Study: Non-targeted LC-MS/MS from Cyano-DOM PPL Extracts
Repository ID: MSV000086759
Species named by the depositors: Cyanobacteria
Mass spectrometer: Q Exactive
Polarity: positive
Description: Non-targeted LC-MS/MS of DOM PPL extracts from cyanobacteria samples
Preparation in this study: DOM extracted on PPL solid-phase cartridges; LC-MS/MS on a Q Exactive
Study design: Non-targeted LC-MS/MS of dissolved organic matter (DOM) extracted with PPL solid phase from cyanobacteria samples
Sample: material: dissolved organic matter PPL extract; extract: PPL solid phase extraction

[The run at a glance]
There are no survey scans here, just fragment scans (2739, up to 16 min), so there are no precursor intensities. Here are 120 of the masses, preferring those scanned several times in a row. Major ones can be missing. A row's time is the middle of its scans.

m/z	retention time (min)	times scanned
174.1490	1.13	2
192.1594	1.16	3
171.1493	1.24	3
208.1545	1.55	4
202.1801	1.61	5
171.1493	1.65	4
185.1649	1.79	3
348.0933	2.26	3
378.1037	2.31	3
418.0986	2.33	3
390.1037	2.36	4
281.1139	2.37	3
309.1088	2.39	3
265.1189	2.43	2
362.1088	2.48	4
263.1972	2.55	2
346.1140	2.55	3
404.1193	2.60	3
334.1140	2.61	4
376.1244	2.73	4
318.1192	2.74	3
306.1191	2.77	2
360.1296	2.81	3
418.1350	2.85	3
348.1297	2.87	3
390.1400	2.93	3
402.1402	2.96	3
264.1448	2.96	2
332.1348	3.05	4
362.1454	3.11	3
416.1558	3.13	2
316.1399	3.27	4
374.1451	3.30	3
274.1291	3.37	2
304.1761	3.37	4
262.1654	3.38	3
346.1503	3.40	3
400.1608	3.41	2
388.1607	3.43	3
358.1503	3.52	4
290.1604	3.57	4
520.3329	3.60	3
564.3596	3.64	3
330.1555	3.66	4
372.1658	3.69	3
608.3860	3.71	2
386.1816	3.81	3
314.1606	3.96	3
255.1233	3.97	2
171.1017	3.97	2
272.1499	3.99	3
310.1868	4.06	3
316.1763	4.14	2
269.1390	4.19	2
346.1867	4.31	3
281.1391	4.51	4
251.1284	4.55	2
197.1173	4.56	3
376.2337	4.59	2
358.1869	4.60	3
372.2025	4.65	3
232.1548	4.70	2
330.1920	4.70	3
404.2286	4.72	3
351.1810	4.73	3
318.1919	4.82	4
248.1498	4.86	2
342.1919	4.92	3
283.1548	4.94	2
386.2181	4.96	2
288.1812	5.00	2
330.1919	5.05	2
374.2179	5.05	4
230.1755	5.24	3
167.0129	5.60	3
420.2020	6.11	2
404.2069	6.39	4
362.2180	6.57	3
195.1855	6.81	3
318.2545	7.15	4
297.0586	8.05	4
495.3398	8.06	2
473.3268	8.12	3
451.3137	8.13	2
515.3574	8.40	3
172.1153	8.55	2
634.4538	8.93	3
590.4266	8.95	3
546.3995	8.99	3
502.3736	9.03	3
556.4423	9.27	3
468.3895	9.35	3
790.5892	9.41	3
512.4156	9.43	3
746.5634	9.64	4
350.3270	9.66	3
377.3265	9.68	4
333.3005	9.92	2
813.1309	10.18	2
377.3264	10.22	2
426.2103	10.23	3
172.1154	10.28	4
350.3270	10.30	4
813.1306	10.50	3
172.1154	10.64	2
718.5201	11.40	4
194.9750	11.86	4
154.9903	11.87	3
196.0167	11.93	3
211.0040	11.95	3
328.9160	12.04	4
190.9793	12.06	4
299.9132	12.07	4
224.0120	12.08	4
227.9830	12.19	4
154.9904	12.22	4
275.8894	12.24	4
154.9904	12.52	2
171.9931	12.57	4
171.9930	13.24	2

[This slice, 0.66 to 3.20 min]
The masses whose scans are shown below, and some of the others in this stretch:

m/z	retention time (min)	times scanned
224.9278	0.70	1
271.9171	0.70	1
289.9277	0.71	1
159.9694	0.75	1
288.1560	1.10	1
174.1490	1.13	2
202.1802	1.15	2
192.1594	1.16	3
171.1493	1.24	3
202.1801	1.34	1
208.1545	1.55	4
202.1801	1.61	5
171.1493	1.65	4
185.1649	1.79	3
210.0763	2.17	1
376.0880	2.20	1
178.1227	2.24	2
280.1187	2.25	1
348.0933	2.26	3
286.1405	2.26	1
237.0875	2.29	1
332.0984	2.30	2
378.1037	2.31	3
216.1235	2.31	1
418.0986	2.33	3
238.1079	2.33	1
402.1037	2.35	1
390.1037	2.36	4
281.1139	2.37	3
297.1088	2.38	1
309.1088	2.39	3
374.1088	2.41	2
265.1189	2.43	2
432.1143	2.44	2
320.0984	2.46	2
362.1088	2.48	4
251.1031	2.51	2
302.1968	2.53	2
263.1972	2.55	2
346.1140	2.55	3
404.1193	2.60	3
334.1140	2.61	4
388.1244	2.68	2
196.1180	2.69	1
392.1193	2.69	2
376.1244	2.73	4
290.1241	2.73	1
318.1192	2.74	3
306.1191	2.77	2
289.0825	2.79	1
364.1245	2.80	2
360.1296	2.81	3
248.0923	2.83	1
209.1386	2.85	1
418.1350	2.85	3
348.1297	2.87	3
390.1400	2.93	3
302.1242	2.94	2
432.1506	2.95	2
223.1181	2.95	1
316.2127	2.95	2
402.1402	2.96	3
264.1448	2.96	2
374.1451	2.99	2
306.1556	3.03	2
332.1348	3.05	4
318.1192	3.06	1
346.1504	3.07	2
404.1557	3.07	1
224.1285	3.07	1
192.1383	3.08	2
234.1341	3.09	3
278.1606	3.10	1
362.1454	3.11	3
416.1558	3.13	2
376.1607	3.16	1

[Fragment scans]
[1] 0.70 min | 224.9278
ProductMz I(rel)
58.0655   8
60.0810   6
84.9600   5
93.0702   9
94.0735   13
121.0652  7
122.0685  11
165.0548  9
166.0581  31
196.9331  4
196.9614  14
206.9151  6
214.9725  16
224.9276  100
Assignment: Ion formula probably C7H4Cl3O2+.

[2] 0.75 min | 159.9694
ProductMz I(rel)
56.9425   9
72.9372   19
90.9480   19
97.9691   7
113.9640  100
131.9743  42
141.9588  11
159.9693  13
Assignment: Reads as inorganic or metal-containing ion. (p = 0.80)

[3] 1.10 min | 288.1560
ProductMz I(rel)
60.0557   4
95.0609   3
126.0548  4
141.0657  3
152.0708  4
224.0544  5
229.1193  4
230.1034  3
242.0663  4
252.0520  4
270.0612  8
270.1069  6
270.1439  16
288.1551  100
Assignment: Ion formula probably C12H22N3O5+. (p = 0.52).
Fragment ions: 288.1551 C12H22N3O5+ (precursor); 270.1439 C12H20N3O4+; 230.1034 C10H16NO5+; 229.1193 C10H17N2O4+; 152.0708 C8H10NO2+; 141.0657 C6H9N2O2+; 126.0548 C6H8NO2+; 95.0609 C5H7N2+

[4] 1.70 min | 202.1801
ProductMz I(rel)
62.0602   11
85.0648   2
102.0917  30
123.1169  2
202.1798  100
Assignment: [M+H]+ of 4-Hydroxy-1-(2-hydroxyethyl)-2,2,6,6-tetramethylpiperidine (C11H23NO2); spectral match. C1(C)(C)CC(O)CC(C)(C)N1CCO.
Fragment ions: 202.1798 C11H24NO2+ (precursor); 123.1169 C9H15+; 102.0917 C5H12NO+; 85.0648 C5H9O+; 62.0602 C2H8NO+

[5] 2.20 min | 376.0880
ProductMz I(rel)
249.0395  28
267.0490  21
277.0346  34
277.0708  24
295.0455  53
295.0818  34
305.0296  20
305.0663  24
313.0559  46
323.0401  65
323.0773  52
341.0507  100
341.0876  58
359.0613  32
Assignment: C14H18NO11+; most likely C14H14O11 as [M+NH4]+. No structure assigned. (p = 0.99).
Fragment ions: 359.0613 C14H15O11+; 341.0507 C14H13O10+; 323.0401 C14H11O9+; 313.0559 C13H13O9+; 305.0296 C14H9O8+; 295.0455 C13H11O8+; 277.0346 C13H9O7+; 267.0490 C12H11O7+; 249.0395 C12H9O6+

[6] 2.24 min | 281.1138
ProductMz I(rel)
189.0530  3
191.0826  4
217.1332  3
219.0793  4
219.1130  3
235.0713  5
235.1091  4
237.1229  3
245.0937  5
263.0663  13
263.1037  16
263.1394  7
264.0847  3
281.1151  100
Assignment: The ion is C13H17N2O5+. (p = 1.00).
Fragment ions: 281.1151 C13H17N2O5+ (precursor); 264.0847 C13H14NO5+; 263.1037 C13H15N2O4+; 245.0937 C13H13N2O3+; 237.1229 C12H17N2O3+; 235.1091 C12H15N2O3+; 235.0713 C11H11N2O4+; 219.1130 C12H15N2O2+; 191.0826 C10H11N2O2+

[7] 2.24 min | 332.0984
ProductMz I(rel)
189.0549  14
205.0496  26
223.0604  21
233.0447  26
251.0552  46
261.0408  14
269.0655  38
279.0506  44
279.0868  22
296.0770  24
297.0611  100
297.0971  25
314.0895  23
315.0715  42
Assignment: The ion is C13H18NO9+. (p = 0.91).
Fragment ions: 315.0715 C13H15O9+; 314.0895 C13H16NO8+; 297.0611 C13H13O8+; 296.0770 C13H14NO7+; 279.0506 C13H11O7+; 269.0655 C12H13O7+; 261.0408 C13H9O6+; 251.0552 C12H11O6+; 233.0447 C12H9O5+; 223.0604 C11H11O5+; 205.0496 C11H9O4+; 189.0549 C11H9O3+

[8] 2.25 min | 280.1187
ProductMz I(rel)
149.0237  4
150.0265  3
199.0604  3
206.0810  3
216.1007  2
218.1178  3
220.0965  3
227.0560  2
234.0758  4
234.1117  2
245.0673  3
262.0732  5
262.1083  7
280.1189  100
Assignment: The ion is C14H18NO5+. (p = 1.00).
Fragment ions: 280.1189 C14H18NO5+ (precursor); 262.1083 C14H16NO4+; 234.1117 C13H16NO3+; 234.0758 C12H12NO4+; 220.0965 C12H14NO3+; 218.1178 C13H16NO2+; 216.1007 C13H14NO2+; 206.0810 C11H12NO3+; 199.0604 C9H11O5+; 149.0237 C8H5O3+

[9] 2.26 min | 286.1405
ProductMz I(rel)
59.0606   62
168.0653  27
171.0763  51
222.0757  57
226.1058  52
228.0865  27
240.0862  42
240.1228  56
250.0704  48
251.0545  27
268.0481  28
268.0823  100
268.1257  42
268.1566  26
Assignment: Low-mass fragments fit 59.0606 C2H7N2+. No confident formula. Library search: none.

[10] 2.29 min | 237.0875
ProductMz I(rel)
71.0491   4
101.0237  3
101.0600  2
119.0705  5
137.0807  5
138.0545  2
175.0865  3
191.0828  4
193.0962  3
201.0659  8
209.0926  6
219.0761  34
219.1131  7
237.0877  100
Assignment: The ion is C11H13N2O4+. (p = 1.00).
Fragment ions: 237.0877 C11H13N2O4+ (precursor); 219.0761 C11H11N2O3+; 209.0926 C10H13N2O3+; 201.0659 C11H9N2O2+; 193.0962 C10H13N2O2+; 191.0828 C10H11N2O2+; 175.0865 C10H11N2O+; 138.0545 C7H8NO2+; 101.0600 C5H9O2+; 101.0237 C4H5O3+; 71.0491 C4H7O+

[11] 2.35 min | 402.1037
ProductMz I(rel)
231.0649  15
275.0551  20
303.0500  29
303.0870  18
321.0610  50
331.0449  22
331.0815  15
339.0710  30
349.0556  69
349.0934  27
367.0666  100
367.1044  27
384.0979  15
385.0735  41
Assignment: C16H20NO11+; most likely C16H16O11 as [M+NH4]+. No structure assigned. (p = 0.96).
Fragment ions: 367.0666 C16H15O10+; 349.0556 C16H13O9+; 339.0710 C15H15O9+; 331.0449 C16H11O8+; 321.0610 C15H13O8+; 303.0500 C15H11O7+; 275.0551 C14H11O6+; 231.0649 C13H11O4+

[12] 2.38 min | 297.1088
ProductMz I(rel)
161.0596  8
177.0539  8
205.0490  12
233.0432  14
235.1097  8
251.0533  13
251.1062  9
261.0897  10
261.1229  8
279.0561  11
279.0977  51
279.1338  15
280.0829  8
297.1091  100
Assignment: The ion is C13H17N2O6+. (p = 0.98).
Fragment ions: 297.1091 C13H17N2O6+ (precursor); 280.0829 C13H14NO6+; 279.0977 C13H15N2O5+; 251.0533 C12H11O6+; 233.0432 C12H9O5+; 205.0490 C11H9O4+; 177.0539 C10H9O3+; 161.0596 C10H9O2+

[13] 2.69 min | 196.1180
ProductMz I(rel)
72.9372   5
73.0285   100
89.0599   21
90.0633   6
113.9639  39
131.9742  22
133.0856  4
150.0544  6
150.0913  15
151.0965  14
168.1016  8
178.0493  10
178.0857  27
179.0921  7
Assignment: C7H18NO5+; most likely C7H14O5 as [M+NH4]+. No structure assigned. (p = 0.99).
Ranked candidates for C7H14O5 [M+NH4]+: 0.44 2-[2-(2-hydroxyethoxy)ethoxy]ethyl formate, O=COCCOCCOCCO; 0.56 other
Fragment ions: 179.0921 C7H15O5+; 151.0965 C6H15O4+; 133.0856 C6H13O3+; 89.0599 C4H9O2+; 73.0285 C3H5O2+

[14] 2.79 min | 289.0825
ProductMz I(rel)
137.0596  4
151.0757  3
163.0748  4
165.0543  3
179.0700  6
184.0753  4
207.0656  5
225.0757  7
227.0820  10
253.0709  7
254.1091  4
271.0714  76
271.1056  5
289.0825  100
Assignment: The ion is C14H13N2O5+. (p = 0.95).
Fragment ions: 289.0825 C14H13N2O5+ (precursor); 271.0714 C14H11N2O4+; 227.0820 C13H11N2O2+; 207.0656 C11H11O4+; 184.0753 C12H10NO+; 179.0700 C10H11O3+; 165.0543 C9H9O3+; 163.0748 C10H11O2+; 137.0596 C8H9O2+

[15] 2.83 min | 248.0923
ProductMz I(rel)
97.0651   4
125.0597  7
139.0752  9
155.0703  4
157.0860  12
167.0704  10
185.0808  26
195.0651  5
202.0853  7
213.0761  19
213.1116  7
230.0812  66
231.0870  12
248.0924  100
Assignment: The ion is C13H14NO4+. (p = 0.93).
Fragment ions: 248.0924 C13H14NO4+ (precursor); 230.0812 C13H12NO3+; 202.0853 C12H12NO2+; 195.0651 C10H11O4+; 167.0704 C9H11O3+; 155.0703 C8H11O3+; 139.0752 C8H11O2+; 125.0597 C7H9O2+; 97.0651 C6H9O+

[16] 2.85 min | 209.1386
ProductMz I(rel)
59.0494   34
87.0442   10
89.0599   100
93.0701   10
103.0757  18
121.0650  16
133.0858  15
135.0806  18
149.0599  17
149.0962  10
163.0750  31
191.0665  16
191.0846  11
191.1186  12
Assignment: C9H21O5+; most likely C9H20O5 as [M+H]+. No structure assigned. (p = 0.93).
Ranked candidates for C9H20O5 [M+H]+: 0.05 2-[2-[2-(2-hydroxyethoxy)ethoxy]ethoxy]propan-1-ol, CC(CO)OCCOCCOCCO (in silico); 0.05 1-[2-[2-(2-hydroxyethoxy)ethoxy]ethoxy]propan-1-ol, CCC(O)OCCOCCOCCO; 0.03 3-[2-[2-(2-hydroxyethoxy)ethoxy]ethoxy]propan-1-ol, OCCCOCCOCCOCCO (in silico); 0.87 other
Fragment ions: 133.0858 C6H13O3+; 121.0650 C8H9O+; 103.0757 C5H11O2+; 93.0701 C7H9+; 89.0599 C4H9O2+; 87.0442 C4H7O2+; 59.0494 C3H7O+

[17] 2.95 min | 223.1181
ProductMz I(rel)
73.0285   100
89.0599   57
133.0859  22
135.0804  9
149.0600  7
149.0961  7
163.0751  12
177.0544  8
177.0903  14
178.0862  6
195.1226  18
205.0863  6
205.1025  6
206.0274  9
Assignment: C9H19O6+; most likely C9H18O6 as [M+H]+. No structure assigned. A better scan would help confirm this. (p = 0.85).
Ranked candidates for C9H18O6 [M+H]+: 0.18 methyl 2-[2-[2-(2-hydroxyethoxy)ethoxy]ethoxy]acetate, COC(=O)COCCOCCOCCO; 0.10 2-[2-(2-hydroxyethoxy)ethoxy]ethyl 2-methoxyacetate, COCC(=O)OCCOCCOCCO; 0.72 other
Fragment ions: 195.1226 C8H19O5+; 133.0859 C6H13O3+; 89.0599 C4H9O2+; 73.0285 C3H5O2+

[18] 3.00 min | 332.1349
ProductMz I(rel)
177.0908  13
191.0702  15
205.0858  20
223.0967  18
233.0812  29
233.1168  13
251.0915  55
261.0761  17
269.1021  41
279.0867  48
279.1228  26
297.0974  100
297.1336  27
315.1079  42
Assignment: C14H22NO8+; most likely C14H18O8 as [M+NH4]+. No structure assigned. (p = 1.00).
Fragment ions: 315.1079 C14H19O8+; 297.0974 C14H17O7+; 279.0867 C14H15O6+; 269.1021 C13H17O6+; 261.0761 C14H13O5+; 251.0915 C13H15O5+; 233.0812 C13H13O4+; 223.0967 C12H15O4+; 205.0858 C12H13O3+; 191.0702 C11H11O3+; 177.0908 C11H13O2+

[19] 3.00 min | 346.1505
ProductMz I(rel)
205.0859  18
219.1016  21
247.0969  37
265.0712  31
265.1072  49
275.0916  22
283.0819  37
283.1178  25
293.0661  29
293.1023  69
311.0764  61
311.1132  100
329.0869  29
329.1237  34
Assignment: C15H24NO8+; most likely C15H20O8 as [M+NH4]+. No structure assigned. (p = 0.99).
Fragment ions: 329.1237 C15H21O8+; 311.1132 C15H19O7+; 293.1023 C15H17O6+; 283.1178 C14H19O6+; 283.0819 C13H15O7+; 275.0916 C15H15O5+; 265.1072 C14H17O5+; 265.0712 C13H13O6+; 247.0969 C14H15O4+; 219.1016 C13H15O3+; 205.0859 C12H13O3+

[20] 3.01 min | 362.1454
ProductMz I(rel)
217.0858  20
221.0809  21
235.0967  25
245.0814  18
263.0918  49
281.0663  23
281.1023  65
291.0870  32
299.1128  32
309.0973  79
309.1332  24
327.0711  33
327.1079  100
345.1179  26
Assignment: C15H24NO9+; most likely C15H20O9 as [M+NH4]+. No structure assigned. (p = 0.96).
Fragment ions: 345.1179 C15H21O9+; 327.1079 C15H19O8+; 309.0973 C15H17O7+; 299.1128 C14H19O7+; 291.0870 C15H15O6+; 281.1023 C14H17O6+; 281.0663 C13H13O7+; 263.0918 C14H15O5+; 245.0814 C14H13O4+; 235.0967 C13H15O4+; 221.0809 C12H13O4+; 217.0858 C13H13O3+

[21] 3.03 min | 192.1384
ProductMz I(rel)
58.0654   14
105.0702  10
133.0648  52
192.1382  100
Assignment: The ion is C12H18NO+. (p = 0.91).
Fragment ions: 192.1382 C12H18NO+ (precursor); 133.0648 C9H9O+; 105.0702 C8H9+; 58.0654 C3H8N+

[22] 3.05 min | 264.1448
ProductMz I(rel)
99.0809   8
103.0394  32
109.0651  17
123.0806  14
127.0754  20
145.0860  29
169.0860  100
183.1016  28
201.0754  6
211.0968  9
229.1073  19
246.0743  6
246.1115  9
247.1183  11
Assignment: The ion is C11H22NO6+. (p = 0.99).
Fragment ions: 247.1183 C11H19O6+; 229.1073 C11H17O5+; 211.0968 C11H15O4+; 201.0754 C9H13O5+; 183.1016 C10H15O3+; 169.0860 C9H13O3+; 145.0860 C7H13O3+; 127.0754 C7H11O2+; 123.0806 C8H11O+; 109.0651 C7H9O+; 103.0394 C4H7O3+; 99.0809 C6H11O+

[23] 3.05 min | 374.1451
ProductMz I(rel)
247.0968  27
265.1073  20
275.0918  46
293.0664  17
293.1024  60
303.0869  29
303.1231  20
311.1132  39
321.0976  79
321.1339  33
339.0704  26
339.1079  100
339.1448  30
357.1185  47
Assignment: C16H24NO9+; most likely C16H20O9 as [M+NH4]+. No structure assigned. (p = 0.99).
Fragment ions: 357.1185 C16H21O9+; 339.1079 C16H19O8+; 321.0976 C16H17O7+; 311.1132 C15H19O7+; 303.0869 C16H15O6+; 293.1024 C15H17O6+; 293.0664 C14H13O7+; 275.0918 C15H15O5+; 265.1073 C14H17O5+; 247.0968 C14H15O4+

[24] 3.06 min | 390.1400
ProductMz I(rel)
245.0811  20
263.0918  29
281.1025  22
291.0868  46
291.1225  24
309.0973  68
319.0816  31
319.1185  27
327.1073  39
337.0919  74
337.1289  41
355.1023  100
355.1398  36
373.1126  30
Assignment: C16H24NO10+; most likely C16H20O10 as [M+NH4]+. No structure assigned. (p = 0.98).
Fragment ions: 373.1126 C16H21O10+; 355.1023 C16H19O9+; 337.0919 C16H17O8+; 327.1073 C15H19O8+; 319.0816 C16H15O7+; 309.0973 C15H17O7+; 291.0868 C15H15O6+; 281.1025 C14H17O6+; 263.0918 C14H15O5+; 245.0811 C14H13O4+

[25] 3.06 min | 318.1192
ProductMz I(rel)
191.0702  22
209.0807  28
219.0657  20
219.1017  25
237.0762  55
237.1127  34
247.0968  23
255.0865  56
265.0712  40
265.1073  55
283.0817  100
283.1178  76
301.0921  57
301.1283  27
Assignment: C13H20NO8+; most likely C13H16O8 as [M+NH4]+. No structure assigned. (p = 0.99).
Fragment ions: 301.0921 C13H17O8+; 283.0817 C13H15O7+; 265.0712 C13H13O6+; 255.0865 C12H15O6+; 237.0762 C12H13O5+; 219.0657 C12H11O4+; 209.0807 C11H13O4+; 191.0702 C11H11O3+

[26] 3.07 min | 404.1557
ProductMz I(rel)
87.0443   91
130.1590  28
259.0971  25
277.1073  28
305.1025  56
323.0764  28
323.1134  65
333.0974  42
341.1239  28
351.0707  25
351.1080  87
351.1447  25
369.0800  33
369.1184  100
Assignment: The ion is C17H26NO10+. (p = 1.00).
Fragment ions: 369.1184 C17H21O9+; 351.1080 C17H19O8+; 341.1239 C16H21O8+; 333.0974 C17H17O7+; 323.1134 C16H19O7+; 323.0764 C15H15O8+; 305.1025 C16H17O6+; 277.1073 C15H17O5+; 259.0971 C15H15O4+; 87.0443 C4H7O2+

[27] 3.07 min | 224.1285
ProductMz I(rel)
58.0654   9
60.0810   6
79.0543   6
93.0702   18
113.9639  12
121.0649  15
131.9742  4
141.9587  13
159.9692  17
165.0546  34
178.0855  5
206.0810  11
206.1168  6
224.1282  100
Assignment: The ion is C12H18NO3+. (p = 1.00).
Fragment ions: 224.1282 C12H18NO3+ (precursor); 206.1168 C12H16NO2+; 178.0855 C10H12NO2+; 165.0546 C9H9O3+; 121.0649 C8H9O+; 93.0702 C7H9+; 79.0543 C6H7+; 60.0810 C3H10N+; 58.0654 C3H8N+

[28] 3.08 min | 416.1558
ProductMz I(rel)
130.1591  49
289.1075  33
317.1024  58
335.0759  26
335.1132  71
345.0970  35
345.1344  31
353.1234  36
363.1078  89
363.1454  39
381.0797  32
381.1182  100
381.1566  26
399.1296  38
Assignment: The ion is C18H26NO10+. (p = 1.00).
Fragment ions: 399.1296 C18H23O10+; 381.1182 C18H21O9+; 363.1078 C18H19O8+; 353.1234 C17H21O8+; 345.0970 C18H17O7+; 335.1132 C17H19O7+; 335.0759 C16H15O8+; 317.1024 C17H17O6+; 289.1075 C16H17O5+

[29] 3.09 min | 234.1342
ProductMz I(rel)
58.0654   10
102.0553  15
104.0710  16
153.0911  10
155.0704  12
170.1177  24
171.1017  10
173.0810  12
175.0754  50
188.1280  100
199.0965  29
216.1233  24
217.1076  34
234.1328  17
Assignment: C10H20NO5+; most likely C10H19NO5 as [M+H]+. No structure assigned. (p = 0.95).
Fragment ions: 234.1328 C10H20NO5+ (precursor); 217.1076 C10H17O5+; 216.1233 C10H18NO4+; 199.0965 C10H15O4+; 188.1280 C9H18NO3+; 173.0810 C8H13O4+; 171.1017 C9H15O3+; 170.1177 C9H16NO2+; 155.0704 C8H11O3+; 153.0911 C9H13O2+; 104.0710 C4H10NO2+; 102.0553 C4H8NO2+; 58.0654 C3H8N+

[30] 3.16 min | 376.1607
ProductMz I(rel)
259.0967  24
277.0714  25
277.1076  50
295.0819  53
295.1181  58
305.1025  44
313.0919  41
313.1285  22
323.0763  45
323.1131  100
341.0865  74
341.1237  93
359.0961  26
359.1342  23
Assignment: C16H26NO9+; most likely C16H22O9 as [M+NH4]+. No structure assigned. (p = 0.97).
Fragment ions: 359.1342 C16H23O9+; 341.1237 C16H21O8+; 323.1131 C16H19O7+; 313.1285 C15H21O7+; 313.0919 C14H17O8+; 305.1025 C16H17O6+; 295.1181 C15H19O6+; 295.0819 C14H15O7+; 277.1076 C15H17O5+; 277.0714 C14H13O6+; 259.0967 C15H15O4+

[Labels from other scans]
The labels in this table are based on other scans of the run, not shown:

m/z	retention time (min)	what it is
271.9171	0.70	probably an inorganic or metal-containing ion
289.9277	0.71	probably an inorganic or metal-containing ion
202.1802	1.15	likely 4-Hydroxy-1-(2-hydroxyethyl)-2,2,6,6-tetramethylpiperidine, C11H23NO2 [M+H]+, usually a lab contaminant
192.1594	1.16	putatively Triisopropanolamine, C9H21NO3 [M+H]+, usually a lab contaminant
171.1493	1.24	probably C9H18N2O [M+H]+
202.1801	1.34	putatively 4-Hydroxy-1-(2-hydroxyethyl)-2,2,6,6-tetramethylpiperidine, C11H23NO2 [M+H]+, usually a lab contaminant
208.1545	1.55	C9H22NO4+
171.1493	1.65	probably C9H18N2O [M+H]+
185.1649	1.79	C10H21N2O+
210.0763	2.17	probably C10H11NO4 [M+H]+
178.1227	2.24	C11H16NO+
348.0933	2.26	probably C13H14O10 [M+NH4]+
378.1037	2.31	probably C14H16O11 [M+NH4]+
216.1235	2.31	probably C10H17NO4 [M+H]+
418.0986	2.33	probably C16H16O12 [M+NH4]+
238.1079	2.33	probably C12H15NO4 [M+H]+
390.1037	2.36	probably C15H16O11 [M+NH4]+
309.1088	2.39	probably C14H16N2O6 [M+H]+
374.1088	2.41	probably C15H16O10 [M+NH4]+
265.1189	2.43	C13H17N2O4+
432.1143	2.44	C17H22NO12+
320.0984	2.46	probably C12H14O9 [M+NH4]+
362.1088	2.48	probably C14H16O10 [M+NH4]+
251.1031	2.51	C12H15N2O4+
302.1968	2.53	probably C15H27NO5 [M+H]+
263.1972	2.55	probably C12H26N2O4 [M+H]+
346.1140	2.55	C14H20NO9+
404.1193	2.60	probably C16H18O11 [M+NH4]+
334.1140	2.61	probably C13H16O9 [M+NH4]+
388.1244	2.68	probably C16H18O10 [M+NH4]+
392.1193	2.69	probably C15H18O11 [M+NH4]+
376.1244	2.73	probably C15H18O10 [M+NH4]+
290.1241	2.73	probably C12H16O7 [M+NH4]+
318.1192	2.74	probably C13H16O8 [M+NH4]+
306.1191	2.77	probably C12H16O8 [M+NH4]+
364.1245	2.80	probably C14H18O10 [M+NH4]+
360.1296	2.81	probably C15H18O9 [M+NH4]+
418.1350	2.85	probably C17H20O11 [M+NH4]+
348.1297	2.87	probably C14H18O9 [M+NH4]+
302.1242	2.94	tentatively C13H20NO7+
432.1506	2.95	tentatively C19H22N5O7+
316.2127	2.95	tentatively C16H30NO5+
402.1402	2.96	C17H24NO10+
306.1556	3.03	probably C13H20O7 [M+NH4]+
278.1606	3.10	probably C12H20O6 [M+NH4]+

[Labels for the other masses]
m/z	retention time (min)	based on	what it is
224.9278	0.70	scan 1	tentatively C7H4Cl3O2+
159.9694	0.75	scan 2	probably an inorganic or metal-containing ion
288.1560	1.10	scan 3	tentatively C12H22N3O5+
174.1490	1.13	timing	probably [M+H-H2O]+ of the molecule that gives 192.1594 (putatively Triisopropanolamine), usually a lab contaminant
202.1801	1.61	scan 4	putatively 4-Hydroxy-1-(2-hydroxyethyl)-2,2,6,6-tetramethylpiperidine, C11H23NO2 [M+H]+, usually a lab contaminant
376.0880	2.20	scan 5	probably C14H14O11 [M+NH4]+
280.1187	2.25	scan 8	C14H18NO5+
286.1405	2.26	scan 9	no label
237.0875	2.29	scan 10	C11H13N2O4+
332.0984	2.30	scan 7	C13H18NO9+
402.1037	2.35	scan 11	probably C16H16O11 [M+NH4]+
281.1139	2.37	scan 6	C13H17N2O5+
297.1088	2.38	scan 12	C13H17N2O6+
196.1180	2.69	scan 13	probably C7H14O5 [M+NH4]+
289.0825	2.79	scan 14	C14H13N2O5+
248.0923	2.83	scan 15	C13H14NO4+
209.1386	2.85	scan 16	probably C9H20O5 [M+H]+
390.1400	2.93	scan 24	probably C16H20O10 [M+NH4]+
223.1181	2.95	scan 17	probably C9H18O6 [M+H]+
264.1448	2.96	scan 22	C11H22NO6+
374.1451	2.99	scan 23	probably C16H20O9 [M+NH4]+
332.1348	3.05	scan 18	probably C14H18O8 [M+NH4]+
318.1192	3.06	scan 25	probably C13H16O8 [M+NH4]+
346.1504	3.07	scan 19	probably C15H20O8 [M+NH4]+
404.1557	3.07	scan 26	C17H26NO10+
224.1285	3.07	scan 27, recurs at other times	C12H18NO3+ (perhaps background, or a peak's tail)
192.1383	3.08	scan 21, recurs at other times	C12H18NO+ (perhaps background, or a peak's tail)
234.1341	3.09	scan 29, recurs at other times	probably C10H19NO5 [M+H]+ (perhaps background, or a peak's tail)
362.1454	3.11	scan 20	probably C15H20O9 [M+NH4]+
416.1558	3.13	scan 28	C18H26NO10+
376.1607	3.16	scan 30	probably C16H22O9 [M+NH4]+

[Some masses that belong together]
- At 1.16 min, 2 masses probably come from one molecule, putatively Triisopropanolamine (C9H21NO3), usually a lab contaminant: 192.1594 [M+H]+ and 174.1490 [M+H-H2O]+.